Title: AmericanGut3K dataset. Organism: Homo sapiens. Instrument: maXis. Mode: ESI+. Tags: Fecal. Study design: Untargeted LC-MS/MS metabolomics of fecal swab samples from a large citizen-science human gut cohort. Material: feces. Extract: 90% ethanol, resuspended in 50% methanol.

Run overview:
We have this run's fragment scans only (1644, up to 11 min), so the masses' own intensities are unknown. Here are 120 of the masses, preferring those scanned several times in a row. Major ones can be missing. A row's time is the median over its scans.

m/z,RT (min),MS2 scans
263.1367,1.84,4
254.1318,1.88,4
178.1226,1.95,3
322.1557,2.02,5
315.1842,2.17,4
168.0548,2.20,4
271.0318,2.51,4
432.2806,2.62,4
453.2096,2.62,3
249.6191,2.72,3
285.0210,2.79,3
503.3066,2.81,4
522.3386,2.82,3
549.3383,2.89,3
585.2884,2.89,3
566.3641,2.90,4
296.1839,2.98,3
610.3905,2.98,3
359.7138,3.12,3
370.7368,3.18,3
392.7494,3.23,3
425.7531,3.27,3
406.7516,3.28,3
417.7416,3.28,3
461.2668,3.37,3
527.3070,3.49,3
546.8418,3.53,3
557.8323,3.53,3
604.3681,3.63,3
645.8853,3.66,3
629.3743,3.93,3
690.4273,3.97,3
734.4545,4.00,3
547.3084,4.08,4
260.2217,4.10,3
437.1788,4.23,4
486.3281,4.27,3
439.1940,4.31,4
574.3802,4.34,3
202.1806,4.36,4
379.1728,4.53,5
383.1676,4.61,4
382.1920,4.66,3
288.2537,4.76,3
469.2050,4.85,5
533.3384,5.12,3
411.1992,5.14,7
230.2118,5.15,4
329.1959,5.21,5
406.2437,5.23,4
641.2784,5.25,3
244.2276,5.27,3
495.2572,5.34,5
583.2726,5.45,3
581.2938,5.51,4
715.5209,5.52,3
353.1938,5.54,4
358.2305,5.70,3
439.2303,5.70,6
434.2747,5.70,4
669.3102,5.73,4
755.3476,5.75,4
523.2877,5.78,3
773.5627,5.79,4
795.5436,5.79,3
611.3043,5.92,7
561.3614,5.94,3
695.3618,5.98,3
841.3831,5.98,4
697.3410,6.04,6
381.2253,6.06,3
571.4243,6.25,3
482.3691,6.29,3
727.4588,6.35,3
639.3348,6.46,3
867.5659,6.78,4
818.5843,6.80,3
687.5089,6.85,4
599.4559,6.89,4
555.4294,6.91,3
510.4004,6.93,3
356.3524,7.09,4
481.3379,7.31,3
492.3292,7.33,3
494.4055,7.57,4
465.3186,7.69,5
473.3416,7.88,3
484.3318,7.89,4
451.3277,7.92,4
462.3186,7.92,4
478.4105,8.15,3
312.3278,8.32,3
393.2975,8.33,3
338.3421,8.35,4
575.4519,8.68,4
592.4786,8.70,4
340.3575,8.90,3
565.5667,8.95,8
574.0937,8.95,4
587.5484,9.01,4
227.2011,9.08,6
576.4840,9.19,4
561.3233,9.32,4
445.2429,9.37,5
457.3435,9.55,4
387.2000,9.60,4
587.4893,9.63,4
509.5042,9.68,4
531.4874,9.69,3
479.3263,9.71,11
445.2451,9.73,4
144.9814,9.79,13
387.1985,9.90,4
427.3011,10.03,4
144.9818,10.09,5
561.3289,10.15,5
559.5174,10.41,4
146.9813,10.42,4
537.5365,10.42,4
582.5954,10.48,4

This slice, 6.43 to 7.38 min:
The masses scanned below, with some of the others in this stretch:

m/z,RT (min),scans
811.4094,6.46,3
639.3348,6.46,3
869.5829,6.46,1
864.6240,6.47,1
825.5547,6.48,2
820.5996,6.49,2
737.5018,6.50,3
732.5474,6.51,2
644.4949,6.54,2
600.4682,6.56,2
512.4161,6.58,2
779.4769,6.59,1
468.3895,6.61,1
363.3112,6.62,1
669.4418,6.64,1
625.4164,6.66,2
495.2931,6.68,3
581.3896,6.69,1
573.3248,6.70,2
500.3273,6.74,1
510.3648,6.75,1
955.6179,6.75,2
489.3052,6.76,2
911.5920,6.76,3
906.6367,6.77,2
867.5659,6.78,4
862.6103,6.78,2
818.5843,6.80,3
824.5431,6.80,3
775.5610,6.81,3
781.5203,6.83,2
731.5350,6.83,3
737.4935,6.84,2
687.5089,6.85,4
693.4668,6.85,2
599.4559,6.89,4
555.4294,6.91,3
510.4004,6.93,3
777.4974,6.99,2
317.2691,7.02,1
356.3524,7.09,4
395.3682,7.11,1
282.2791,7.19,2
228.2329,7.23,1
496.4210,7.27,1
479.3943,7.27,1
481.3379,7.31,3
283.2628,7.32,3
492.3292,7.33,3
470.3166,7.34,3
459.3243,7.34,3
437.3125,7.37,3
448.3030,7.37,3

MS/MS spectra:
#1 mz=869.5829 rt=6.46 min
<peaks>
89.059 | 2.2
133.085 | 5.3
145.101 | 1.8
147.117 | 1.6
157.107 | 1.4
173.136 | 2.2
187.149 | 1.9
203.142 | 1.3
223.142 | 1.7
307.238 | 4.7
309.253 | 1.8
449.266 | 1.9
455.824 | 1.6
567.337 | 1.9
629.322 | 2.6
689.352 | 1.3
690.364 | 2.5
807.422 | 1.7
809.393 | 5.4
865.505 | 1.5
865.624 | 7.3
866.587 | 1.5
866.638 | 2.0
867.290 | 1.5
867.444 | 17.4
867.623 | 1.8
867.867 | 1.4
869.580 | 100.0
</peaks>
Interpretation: Ion formula probably C42H86NaO16+. This ion alone may not settle the call.

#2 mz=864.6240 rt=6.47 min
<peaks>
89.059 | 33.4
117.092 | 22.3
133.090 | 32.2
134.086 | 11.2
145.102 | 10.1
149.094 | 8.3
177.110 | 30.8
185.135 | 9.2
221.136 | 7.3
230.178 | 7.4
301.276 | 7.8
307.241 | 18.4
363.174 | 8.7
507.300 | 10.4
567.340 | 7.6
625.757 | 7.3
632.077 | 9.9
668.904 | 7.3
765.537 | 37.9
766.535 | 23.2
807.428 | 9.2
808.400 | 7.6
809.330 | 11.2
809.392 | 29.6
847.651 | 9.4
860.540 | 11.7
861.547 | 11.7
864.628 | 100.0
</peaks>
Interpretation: Ion formula probably C42H90NO16+. This scan alone may not settle the call.

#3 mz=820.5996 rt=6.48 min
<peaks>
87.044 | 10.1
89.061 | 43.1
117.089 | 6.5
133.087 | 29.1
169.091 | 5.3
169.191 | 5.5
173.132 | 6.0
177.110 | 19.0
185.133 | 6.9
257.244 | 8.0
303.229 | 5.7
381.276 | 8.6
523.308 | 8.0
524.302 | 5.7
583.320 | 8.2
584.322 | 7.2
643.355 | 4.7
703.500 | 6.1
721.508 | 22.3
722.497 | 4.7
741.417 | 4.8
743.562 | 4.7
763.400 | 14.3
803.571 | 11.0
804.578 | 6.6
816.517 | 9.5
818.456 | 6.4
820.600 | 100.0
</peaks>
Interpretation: Ion formula probably C40H86NO15+. This scan alone may not settle the call.

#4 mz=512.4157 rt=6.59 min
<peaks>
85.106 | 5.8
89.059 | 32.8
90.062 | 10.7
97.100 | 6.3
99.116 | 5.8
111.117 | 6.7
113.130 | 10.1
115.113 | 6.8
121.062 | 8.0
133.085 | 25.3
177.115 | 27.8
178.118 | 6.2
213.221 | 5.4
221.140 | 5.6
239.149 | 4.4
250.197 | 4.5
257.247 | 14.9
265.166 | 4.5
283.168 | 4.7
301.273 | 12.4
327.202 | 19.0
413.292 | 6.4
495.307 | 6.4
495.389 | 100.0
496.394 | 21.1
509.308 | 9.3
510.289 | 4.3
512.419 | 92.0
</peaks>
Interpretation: Losses from the precursor: NH3 to 495.389. Low-mass fragments fit 111.117 C8H15+, 99.116 C7H15+, 89.059 C4H9O2+. Possible markers: 89.059 (polyethylene glycol unit). No confident formula. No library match.

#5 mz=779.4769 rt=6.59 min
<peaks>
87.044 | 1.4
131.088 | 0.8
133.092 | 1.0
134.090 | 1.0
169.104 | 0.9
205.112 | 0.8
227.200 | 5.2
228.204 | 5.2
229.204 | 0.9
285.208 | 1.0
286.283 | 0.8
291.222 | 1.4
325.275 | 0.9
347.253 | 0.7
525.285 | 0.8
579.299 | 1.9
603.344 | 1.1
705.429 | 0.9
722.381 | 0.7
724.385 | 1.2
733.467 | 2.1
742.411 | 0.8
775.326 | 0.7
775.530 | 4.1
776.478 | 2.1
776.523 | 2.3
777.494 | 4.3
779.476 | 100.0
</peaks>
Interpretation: Losses from the precursor: CH2O2 to 733.467. Low-mass fragments fit 87.044 C4H7O2+. No confident formula. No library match.

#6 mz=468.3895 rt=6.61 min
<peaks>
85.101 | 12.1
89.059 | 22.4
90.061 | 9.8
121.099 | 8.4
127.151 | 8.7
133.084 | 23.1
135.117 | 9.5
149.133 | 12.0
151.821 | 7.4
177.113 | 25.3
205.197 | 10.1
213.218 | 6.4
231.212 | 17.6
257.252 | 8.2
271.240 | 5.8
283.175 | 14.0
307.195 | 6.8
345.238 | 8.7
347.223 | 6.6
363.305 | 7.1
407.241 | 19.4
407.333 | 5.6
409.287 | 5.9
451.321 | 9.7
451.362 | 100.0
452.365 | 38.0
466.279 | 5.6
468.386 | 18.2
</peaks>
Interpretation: Likely formula C24H50O7 ([M+NH4]+, ion C24H54NO7+). This scan alone may not settle the call.
Structure candidates for C24H50O7 [M+NH4]+, most likely first:
- 0.27 Hexaethylene glycol monododecyl ether, CCCCCCCCCCCCOCCOCCOCCOCCOCCOCCO
- 0.73 other
Fragment ions:
- 85.101 C6H13+
- 135.117 C10H15+
- 283.175 C12H27O7+
- 451.362 C24H51O7+
- 468.386 C24H54NO7+ precursor

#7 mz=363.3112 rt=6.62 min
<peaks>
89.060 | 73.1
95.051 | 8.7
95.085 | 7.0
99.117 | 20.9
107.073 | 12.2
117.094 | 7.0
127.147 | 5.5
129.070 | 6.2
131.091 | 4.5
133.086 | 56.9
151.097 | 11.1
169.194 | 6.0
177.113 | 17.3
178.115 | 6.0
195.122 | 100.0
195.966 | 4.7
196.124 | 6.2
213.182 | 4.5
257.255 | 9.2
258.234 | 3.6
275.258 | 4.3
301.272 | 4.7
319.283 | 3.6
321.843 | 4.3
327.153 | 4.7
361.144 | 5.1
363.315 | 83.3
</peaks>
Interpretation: Low-mass fragments fit 169.194 C12H25+, 129.070 C10H9+, 99.117 C7H15+, 95.085 C7H11+, 89.060 C4H9O2+. Possible markers: 89.060 (polyethylene glycol unit). Formula candidates: C20H43O5+ 0.47. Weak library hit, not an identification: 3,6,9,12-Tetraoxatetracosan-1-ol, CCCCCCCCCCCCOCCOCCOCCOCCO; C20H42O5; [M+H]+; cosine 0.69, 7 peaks. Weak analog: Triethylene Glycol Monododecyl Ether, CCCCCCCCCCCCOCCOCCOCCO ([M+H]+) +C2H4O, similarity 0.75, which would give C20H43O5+.

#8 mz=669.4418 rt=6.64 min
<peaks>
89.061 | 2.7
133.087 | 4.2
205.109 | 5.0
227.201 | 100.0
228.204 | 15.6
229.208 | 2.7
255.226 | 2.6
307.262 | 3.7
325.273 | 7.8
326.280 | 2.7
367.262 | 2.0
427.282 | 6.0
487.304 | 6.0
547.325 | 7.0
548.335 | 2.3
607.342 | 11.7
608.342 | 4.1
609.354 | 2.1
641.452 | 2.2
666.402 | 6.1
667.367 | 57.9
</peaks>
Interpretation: Likely formula C33H64O13 ([M+H]+, ion C33H65O13+).
Structure candidates for C33H64O13 [M+H]+, most likely first:
- 0.34 CCCCCCCCCCCC(=O)OCCOCCOCCOCCOCCOCCOCCOCCOCCOCCC(=O)O
- 0.23 CCCCCCCCCCCC(=O)OCCOCCOCCOCCOCCOCCOCCOCCOCCOCC(=O)OC
- 0.43 other
Fragment ions:
- 227.201 C14H27O2+
- 325.273 C20H37O3+

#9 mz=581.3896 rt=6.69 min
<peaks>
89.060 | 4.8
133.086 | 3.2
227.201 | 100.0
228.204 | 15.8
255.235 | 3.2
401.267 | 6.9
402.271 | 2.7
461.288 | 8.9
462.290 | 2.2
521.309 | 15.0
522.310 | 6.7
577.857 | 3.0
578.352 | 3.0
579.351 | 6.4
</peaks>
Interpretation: Tentatively CCCCCCCCCCCC(=O)OCCOCCOCCOCCOCCOCCOCCOCCC(=O)O or a related isomer (C29H56O11, [M+H]+).
Structure candidates for C29H56O11 [M+H]+, most likely first:
- 0.35 CCCCCCCCCCCC(=O)OCCOCCOCCOCCOCCOCCOCCOCCC(=O)O
- 0.14 CCCCCCCCCCCC(=O)OCCOCCOCCOCCOCCOCCOCCOCC(=O)OC
- 0.51 other
Fragment ions:
- 89.060 C4H9O2+
- 227.201 C14H27O2+

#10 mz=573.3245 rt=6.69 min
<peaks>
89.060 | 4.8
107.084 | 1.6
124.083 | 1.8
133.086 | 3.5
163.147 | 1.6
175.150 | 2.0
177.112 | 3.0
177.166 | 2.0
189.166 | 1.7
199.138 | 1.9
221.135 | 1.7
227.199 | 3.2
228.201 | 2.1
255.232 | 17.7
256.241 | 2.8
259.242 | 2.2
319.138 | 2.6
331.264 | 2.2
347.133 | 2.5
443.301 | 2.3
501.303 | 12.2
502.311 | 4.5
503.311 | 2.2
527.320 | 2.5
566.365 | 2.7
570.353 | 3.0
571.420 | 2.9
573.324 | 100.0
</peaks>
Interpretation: Losses from the precursor: CH2O2 to 527.320. Low-mass fragments fit 89.060 C4H9O2+. Possible markers: 89.060 (polyethylene glycol unit). No confident formula. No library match.

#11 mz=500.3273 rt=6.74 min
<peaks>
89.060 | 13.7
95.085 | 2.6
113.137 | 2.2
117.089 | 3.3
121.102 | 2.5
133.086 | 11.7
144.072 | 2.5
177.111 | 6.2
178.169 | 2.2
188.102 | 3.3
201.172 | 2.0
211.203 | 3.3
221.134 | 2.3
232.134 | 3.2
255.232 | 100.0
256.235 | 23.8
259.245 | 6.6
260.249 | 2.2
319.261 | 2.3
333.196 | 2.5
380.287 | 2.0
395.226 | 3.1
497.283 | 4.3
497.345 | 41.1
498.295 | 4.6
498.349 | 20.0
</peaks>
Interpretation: Low-mass fragments fit 89.060 C4H9O2+. No confident formula. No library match.

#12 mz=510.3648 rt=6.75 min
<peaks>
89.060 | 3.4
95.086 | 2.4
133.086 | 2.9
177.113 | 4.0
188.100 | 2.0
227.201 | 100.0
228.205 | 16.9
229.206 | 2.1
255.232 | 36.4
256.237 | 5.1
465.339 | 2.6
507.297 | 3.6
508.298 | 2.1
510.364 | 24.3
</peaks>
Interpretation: Ion formula probably C25H52NO9+.
Structure candidates for C25H48O9 [M+NH4]+, most likely first:
- 0.42 CCCCCCCCCCCC(=O)OCCOCCOCCOCCOCCOCC(=O)OC
- 0.12 CCCCCCCCCCCC(=O)OCCOCCOCCOCCOCCOCCC(=O)O
- 0.46 other
Fragment ions:
- 227.201 C14H27O2+
- 255.232 C16H31O2+
- 510.364 C25H52NO9+ precursor

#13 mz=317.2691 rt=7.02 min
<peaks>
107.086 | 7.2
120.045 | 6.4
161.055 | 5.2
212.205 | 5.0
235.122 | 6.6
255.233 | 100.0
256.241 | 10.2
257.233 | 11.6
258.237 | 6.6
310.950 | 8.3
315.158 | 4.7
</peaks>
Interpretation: Likely formula C18H36O4 ([M+H]+, ion C18H37O4+).
Structure candidates for C18H36O4 [M+H]+, most likely first:
- 0.43 2-(2-hydroxyethoxy)ethyl tetradecanoate, CCCCCCCCCCCCCC(=O)OCCOCCO
- 0.57 other
Fragment ions:
- 107.086 C8H11+
- 255.233 C16H31O2+

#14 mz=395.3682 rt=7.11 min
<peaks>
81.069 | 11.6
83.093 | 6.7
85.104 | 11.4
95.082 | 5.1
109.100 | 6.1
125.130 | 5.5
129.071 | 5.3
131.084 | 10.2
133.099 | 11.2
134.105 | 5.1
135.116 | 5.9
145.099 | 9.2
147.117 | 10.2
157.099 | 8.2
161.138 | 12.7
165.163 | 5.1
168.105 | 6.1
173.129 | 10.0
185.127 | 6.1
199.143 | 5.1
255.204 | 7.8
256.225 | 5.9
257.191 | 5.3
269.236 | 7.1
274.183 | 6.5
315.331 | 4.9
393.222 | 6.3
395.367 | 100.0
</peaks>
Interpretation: Ion formula probably C29H47+.

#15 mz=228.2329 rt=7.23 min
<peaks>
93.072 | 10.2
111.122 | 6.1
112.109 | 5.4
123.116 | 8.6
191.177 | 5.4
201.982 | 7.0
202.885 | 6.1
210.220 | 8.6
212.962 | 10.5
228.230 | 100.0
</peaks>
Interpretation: The ion is C14H30NO+. This scan alone may not settle the call.

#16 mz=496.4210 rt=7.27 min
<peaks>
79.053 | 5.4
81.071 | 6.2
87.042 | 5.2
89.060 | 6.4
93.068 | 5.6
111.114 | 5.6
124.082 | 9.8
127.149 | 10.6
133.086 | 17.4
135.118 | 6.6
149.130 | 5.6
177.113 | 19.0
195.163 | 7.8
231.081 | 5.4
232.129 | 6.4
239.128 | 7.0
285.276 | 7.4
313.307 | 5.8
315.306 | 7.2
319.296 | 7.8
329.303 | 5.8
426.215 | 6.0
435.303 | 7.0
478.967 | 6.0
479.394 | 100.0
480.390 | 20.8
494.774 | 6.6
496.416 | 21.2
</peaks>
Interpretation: Ion formula probably C26H58NO7+. This scan alone may not settle the call.
Fragment ions:
- 81.071 C6H9+
- 127.149 C9H19+
- 479.394 C26H55O7+
- 480.390 C25H54NO7+
- 496.416 C26H58NO7+ precursor

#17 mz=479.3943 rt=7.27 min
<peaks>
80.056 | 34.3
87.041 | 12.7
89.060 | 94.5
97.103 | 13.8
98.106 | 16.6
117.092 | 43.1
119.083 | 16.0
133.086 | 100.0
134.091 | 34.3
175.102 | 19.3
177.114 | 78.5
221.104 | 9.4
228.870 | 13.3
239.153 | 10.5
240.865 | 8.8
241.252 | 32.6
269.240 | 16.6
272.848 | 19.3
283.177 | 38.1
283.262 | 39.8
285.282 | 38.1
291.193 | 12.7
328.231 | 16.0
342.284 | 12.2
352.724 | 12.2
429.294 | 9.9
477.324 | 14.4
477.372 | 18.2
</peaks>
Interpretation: Likely formula C26H54O7 ([M+H]+, ion C26H55O7+).

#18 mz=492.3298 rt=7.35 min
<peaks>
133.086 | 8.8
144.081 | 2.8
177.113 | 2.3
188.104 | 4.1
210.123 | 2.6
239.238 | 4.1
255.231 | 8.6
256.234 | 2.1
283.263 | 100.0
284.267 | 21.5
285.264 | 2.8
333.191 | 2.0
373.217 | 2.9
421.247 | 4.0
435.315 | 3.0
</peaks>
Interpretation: Ion formula probably C28H46NO6+. This scan alone may not settle the call.
Fragment ions:
- 239.238 C16H31O+
- 255.231 C16H31O2+
- 283.263 C18H35O2+

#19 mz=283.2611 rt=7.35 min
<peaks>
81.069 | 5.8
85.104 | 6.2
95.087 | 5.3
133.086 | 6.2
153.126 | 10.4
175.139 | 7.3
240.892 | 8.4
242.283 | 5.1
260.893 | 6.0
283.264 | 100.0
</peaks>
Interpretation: The ion is C18H35O2+. This scan alone may not settle the call.

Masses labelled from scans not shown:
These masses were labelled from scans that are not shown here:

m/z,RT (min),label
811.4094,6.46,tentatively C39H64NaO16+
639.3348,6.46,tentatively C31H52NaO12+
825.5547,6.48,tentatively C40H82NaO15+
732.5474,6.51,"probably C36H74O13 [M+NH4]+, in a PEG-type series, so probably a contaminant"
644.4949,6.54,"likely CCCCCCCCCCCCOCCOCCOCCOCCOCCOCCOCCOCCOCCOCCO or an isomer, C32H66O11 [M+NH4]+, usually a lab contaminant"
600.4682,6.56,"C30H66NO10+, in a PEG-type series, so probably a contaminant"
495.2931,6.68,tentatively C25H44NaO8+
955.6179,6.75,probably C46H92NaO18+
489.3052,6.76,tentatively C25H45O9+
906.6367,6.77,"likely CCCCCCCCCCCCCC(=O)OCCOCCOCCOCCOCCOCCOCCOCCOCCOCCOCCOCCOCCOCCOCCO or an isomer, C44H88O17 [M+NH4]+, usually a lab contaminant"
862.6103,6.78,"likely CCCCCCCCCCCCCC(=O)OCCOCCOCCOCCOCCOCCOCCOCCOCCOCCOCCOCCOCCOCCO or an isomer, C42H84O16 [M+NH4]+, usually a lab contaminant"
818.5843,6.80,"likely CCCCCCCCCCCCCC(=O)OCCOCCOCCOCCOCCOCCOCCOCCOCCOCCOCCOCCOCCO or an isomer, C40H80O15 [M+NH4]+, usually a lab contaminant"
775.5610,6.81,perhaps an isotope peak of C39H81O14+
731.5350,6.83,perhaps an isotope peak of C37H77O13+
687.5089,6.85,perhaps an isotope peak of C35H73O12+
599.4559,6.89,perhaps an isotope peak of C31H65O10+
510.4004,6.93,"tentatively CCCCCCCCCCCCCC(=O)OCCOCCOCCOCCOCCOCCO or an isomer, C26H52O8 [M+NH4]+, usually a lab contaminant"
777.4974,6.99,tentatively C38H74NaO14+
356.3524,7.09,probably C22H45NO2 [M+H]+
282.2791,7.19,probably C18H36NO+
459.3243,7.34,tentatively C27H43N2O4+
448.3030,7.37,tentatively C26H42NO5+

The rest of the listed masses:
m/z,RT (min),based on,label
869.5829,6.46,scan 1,tentatively C42H86NaO16+
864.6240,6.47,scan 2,"tentatively C42H90NO16+, in a PEG-type series, so probably a contaminant"
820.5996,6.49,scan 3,"tentatively C40H86NO15+, in a PEG-type series, so probably a contaminant"
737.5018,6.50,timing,"probably [M+Na]+ of the molecule that gives 732.5474 (C36H74O13), in a PEG-type series, so probably a contaminant"
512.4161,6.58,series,"probably a PEG-type polymer or detergent, one of a series with steps of C2H4O"
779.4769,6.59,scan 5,unlabelled
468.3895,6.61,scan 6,"probably C24H50O7 [M+NH4]+, in a PEG-type series, so probably a contaminant"
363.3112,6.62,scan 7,unlabelled
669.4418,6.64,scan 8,probably C33H64O13 [M+H]+
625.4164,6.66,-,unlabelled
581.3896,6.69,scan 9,"tentatively CCCCCCCCCCCC(=O)OCCOCCOCCOCCOCCOCCOCCOCCC(=O)O or an isomer, C29H56O11 [M+H]+, usually a lab contaminant"
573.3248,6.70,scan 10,unlabelled
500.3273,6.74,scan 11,unlabelled
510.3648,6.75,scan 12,tentatively C25H52NO9+
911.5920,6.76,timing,"probably [M+Na]+ of the molecule that gives 906.6367 (C44H88O17), usually a lab contaminant"
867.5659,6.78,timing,"probably [M+Na]+ of the molecule that gives 862.6103 (C42H84O16), usually a lab contaminant"
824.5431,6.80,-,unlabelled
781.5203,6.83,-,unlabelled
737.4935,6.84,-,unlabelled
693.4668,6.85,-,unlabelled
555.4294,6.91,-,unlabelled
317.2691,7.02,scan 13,probably C18H36O4 [M+H]+
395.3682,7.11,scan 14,tentatively C29H47+
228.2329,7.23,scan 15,probably C14H30NO+
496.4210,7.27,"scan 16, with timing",probably [M+NH4]+ of the molecule that gives 479.3943 (C26H54O7)
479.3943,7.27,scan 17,probably C26H54O7 [M+H]+
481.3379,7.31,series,"probably a PEG-type polymer or detergent, one of a series with steps of C2H4O"
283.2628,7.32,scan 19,probably C18H35O2+
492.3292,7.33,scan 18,tentatively C28H46NO6+
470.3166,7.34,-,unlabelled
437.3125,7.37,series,"probably a PEG-type polymer or detergent, one of a series with steps of C2H4O"

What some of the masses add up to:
- At 6.51 min, 2 masses probably come from one molecule, C36H74O13, in a PEG-type series, so probably a contaminant: 732.5474 [M+NH4]+ and 737.5018 [M+Na]+.
- At 6.77 min, 2 masses probably come from one molecule, likely CCCCCCCCCCCCCC(=O)OCCOCCOCCOCCOCCOCCOCCOCCOCCOCCOCCOCCOCCOCCOCCO or an isomer (C44H88O17), usually a lab contaminant: 906.6367 [M+NH4]+ and 911.5920 [M+Na]+.
- At 6.78 min, 2 masses probably come from one molecule, likely CCCCCCCCCCCCCC(=O)OCCOCCOCCOCCOCCOCCOCCOCCOCCOCCOCCOCCOCCOCCO or an isomer (C42H84O16), usually a lab contaminant: 862.6103 [M+NH4]+ and 867.5659 [M+Na]+.
- At 7.27 min, 2 masses probably come from one molecule, C26H54O7: 479.3943 [M+H]+ and 496.4210 [M+NH4]+.